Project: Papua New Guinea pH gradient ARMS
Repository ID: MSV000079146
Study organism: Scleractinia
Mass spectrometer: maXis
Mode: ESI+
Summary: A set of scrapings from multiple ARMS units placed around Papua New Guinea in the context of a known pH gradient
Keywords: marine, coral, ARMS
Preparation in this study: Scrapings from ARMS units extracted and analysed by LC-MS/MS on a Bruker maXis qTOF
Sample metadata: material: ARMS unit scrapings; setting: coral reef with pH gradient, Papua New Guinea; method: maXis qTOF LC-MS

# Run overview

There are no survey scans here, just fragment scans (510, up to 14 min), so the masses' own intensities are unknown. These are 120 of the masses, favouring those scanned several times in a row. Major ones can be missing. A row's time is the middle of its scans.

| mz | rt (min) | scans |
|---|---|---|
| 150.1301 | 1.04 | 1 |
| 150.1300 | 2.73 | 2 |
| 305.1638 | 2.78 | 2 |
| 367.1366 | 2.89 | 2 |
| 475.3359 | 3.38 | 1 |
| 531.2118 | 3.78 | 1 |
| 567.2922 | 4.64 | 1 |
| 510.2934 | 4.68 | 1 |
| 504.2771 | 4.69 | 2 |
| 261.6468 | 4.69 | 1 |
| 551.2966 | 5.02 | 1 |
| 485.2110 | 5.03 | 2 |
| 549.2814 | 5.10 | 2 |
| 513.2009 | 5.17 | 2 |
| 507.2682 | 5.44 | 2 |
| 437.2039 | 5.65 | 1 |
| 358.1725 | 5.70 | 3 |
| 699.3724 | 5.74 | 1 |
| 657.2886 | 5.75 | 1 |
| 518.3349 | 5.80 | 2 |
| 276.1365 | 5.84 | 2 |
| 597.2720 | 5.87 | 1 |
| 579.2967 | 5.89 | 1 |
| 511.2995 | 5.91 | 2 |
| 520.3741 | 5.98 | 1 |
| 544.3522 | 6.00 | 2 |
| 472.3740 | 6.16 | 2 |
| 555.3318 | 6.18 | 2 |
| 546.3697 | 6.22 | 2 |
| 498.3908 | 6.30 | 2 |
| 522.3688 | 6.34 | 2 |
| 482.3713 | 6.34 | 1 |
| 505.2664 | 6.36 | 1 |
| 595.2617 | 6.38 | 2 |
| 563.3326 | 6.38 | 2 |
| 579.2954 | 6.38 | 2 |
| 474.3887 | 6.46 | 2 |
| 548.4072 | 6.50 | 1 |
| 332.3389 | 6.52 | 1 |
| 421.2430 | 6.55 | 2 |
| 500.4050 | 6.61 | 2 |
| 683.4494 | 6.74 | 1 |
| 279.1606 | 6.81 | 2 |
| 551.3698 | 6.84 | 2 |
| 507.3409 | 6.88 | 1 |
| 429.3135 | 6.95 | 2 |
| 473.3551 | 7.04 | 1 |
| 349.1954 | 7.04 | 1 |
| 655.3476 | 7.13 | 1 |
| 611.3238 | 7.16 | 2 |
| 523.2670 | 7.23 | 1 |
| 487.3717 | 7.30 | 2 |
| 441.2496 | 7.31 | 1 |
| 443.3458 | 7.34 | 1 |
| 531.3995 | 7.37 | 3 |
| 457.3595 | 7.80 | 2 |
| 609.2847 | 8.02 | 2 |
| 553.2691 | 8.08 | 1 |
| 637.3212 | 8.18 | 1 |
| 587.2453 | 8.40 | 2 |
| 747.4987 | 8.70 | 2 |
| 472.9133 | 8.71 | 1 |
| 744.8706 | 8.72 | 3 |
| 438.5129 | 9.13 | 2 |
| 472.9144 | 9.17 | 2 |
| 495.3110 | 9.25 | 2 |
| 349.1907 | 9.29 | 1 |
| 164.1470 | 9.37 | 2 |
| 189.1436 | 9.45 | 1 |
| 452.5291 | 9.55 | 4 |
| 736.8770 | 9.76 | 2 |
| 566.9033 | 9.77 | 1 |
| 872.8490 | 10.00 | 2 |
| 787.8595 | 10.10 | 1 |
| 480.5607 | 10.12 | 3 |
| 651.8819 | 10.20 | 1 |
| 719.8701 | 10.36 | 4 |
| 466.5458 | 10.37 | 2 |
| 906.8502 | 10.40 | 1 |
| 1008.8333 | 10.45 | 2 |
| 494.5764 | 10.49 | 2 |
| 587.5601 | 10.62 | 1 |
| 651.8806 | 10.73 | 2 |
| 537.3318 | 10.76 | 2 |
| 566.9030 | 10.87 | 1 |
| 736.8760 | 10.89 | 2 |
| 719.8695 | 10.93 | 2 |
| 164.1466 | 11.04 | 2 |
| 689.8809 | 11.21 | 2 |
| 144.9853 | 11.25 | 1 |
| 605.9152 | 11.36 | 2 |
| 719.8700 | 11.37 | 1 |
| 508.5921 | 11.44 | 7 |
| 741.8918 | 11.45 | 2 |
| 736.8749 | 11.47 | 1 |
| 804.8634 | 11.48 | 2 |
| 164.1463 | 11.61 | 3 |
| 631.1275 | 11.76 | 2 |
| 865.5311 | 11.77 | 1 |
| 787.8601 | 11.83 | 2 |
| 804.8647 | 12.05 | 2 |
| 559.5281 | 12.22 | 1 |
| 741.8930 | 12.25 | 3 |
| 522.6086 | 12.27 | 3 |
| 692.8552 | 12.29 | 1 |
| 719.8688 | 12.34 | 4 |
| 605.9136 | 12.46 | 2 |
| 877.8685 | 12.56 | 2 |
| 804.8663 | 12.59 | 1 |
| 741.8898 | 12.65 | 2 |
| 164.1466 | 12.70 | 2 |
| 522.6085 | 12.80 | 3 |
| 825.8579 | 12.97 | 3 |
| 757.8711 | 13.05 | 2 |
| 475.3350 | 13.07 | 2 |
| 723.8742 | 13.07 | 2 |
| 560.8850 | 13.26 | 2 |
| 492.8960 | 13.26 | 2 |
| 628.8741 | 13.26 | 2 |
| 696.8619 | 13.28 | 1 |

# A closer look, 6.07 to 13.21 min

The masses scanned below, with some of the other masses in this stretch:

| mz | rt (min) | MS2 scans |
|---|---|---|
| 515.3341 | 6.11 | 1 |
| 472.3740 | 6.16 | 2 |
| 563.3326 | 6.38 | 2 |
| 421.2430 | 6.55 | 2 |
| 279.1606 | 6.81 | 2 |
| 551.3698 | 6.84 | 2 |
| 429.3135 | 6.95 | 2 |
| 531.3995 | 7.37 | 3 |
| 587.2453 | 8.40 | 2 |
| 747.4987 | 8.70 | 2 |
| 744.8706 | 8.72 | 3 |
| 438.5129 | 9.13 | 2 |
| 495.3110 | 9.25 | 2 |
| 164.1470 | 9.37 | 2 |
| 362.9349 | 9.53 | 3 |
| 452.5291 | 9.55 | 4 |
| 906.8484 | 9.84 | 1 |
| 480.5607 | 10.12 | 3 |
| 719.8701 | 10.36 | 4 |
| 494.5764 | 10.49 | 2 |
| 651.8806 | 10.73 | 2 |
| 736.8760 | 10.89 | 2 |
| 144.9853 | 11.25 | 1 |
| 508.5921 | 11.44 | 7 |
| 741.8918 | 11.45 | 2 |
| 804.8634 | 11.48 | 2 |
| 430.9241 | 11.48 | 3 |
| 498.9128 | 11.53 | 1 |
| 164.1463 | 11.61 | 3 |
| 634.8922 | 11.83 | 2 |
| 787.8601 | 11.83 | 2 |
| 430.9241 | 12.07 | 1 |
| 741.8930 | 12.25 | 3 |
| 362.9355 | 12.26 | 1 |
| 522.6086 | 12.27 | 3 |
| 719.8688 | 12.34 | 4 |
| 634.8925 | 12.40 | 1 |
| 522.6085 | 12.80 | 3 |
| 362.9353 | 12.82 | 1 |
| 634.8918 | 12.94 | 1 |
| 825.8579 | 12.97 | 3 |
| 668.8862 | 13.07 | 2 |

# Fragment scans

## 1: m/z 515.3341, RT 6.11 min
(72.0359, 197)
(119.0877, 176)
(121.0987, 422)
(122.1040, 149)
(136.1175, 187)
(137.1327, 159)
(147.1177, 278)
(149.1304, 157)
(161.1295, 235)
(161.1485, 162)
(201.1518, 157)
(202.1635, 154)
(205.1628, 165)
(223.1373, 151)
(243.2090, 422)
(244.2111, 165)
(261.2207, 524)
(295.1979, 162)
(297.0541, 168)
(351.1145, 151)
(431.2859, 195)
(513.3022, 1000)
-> Tentative composition C29H48NaO6+. Much of the strong signal is not assigned to this ion.

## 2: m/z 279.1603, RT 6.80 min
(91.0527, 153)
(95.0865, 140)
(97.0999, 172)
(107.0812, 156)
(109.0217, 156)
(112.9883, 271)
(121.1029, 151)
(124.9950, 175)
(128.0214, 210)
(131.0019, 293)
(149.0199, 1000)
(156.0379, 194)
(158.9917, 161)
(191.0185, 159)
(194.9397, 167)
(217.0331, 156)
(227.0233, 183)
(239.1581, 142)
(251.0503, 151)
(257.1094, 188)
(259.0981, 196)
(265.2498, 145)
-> Tentative composition C16H23O4+. This scan alone may not settle the call. Much of the strong signal is not assigned to this ion.

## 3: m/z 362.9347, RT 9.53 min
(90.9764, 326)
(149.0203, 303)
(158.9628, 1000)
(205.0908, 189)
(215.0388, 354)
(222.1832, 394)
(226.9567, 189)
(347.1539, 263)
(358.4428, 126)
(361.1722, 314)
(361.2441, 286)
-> Reads as inorganic or metal-containing ion. This scan alone may not settle the call. Confidence 0.78.

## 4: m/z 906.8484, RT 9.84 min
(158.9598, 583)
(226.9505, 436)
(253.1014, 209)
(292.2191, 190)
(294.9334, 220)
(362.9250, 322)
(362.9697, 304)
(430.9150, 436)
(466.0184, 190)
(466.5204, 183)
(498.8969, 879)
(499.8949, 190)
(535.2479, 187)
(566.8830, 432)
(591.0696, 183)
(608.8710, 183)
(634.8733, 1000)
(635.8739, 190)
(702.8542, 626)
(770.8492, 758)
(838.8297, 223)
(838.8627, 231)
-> Tentative composition C57H112NO6+. Much of the strong signal is not assigned to this ion.

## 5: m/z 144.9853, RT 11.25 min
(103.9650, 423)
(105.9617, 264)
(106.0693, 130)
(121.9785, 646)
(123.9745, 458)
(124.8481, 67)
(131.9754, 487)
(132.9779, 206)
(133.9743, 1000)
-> Reads as inorganic or metal-containing ion. This scan alone may not settle the call. Confidence 0.59.

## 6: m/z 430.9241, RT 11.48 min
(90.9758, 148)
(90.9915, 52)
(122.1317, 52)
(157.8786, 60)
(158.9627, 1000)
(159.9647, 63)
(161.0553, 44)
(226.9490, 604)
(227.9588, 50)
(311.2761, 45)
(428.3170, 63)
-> Reads as inorganic or metal-containing ion. Confidence 0.80.

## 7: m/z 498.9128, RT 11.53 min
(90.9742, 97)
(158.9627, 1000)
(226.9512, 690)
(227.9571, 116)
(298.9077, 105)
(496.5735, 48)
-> Reads as inorganic or metal-containing ion. Confidence 0.80.

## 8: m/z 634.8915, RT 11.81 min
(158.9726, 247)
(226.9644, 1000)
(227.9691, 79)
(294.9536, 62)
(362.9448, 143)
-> Reads as inorganic or metal-containing ion. Confidence 0.80.

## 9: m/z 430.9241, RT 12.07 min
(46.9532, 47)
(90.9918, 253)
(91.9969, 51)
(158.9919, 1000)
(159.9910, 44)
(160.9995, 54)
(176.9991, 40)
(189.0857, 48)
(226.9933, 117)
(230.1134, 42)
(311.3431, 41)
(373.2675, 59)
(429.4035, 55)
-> Reads as inorganic or metal-containing ion. This scan alone may not settle the call. Confidence 0.66.

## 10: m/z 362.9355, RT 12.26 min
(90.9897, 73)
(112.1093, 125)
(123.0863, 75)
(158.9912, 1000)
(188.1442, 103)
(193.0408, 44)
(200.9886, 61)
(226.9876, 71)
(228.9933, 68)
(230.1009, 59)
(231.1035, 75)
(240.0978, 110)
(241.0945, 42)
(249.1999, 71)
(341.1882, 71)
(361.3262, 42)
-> Reads as inorganic or metal-containing ion. This scan alone may not settle the call. Confidence 0.69.

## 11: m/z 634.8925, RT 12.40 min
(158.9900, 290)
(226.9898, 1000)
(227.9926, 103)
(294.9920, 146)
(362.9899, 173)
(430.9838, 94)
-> Reads as inorganic or metal-containing ion. This scan alone may not settle the call. Confidence 0.66.

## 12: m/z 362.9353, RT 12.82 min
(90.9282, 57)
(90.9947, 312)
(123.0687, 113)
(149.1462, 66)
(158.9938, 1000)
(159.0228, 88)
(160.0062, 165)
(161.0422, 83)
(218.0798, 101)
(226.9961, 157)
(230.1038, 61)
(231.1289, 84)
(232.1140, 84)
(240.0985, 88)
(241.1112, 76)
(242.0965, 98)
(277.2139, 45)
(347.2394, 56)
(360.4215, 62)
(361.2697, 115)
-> Reads as inorganic or metal-containing ion. This scan alone may not settle the call. Confidence 0.51.

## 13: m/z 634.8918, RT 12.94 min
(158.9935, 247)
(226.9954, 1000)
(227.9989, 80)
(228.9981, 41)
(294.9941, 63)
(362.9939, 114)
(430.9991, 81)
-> Reads as inorganic or metal-containing ion. This scan alone may not settle the call. Confidence 0.72.

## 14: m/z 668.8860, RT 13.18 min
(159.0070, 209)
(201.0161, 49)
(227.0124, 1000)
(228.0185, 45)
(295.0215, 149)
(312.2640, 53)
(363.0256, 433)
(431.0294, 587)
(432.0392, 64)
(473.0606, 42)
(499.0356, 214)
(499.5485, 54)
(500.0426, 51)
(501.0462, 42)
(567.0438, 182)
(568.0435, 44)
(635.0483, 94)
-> Reads as inorganic or metal-containing ion. This scan alone may not settle the call. Confidence 0.63.

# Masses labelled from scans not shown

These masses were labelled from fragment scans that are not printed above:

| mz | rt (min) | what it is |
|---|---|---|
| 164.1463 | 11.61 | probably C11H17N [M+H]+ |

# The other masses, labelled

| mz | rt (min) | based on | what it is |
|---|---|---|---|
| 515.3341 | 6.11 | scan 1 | tentatively C29H48NaO6+ (the spectrum may be mixed) |
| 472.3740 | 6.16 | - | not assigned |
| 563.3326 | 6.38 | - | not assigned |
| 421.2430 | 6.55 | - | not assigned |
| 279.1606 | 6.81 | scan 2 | tentatively C16H23O4+ (the spectrum may be mixed) |
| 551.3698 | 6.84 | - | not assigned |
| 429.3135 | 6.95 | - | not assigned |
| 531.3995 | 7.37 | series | probably an ethoxylated polymer, in a series 44.026 Da apart in neutral mass |
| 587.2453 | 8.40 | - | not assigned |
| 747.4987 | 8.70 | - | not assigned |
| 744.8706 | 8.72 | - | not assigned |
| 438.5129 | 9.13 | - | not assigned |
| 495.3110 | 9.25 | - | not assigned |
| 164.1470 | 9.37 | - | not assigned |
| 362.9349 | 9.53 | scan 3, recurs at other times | probably an inorganic or metal-containing ion (perhaps background, or a peak's tail) |
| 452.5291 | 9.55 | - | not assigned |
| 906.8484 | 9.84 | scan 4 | tentatively C57H112NO6+ (the spectrum may be mixed) |
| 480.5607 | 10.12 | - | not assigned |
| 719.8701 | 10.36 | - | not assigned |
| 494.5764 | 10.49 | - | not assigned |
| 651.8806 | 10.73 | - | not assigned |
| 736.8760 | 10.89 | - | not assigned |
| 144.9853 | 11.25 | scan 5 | probably an inorganic or metal-containing ion |
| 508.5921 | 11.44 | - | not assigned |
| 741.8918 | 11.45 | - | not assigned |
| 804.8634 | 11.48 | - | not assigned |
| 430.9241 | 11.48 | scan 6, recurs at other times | probably an inorganic or metal-containing ion (perhaps background, or a peak's tail) |
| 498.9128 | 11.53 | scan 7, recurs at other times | probably an inorganic or metal-containing ion (perhaps background, or a peak's tail) |
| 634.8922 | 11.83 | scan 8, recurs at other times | probably an inorganic or metal-containing ion (perhaps background, or a peak's tail) |
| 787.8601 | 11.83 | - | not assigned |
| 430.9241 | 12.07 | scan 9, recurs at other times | probably an inorganic or metal-containing ion (perhaps background, or a peak's tail) |
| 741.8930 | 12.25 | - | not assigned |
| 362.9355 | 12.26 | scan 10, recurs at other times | probably an inorganic or metal-containing ion (perhaps background, or a peak's tail) |
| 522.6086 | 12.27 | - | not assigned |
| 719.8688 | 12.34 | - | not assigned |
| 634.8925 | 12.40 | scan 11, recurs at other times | probably an inorganic or metal-containing ion (perhaps background, or a peak's tail) |
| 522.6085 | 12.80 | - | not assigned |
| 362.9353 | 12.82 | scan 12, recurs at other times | probably an inorganic or metal-containing ion (perhaps background, or a peak's tail) |
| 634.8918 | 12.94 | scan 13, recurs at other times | probably an inorganic or metal-containing ion (perhaps background, or a peak's tail) |
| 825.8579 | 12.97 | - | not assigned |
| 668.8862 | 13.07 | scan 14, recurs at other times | probably an inorganic or metal-containing ion (perhaps background, or a peak's tail) |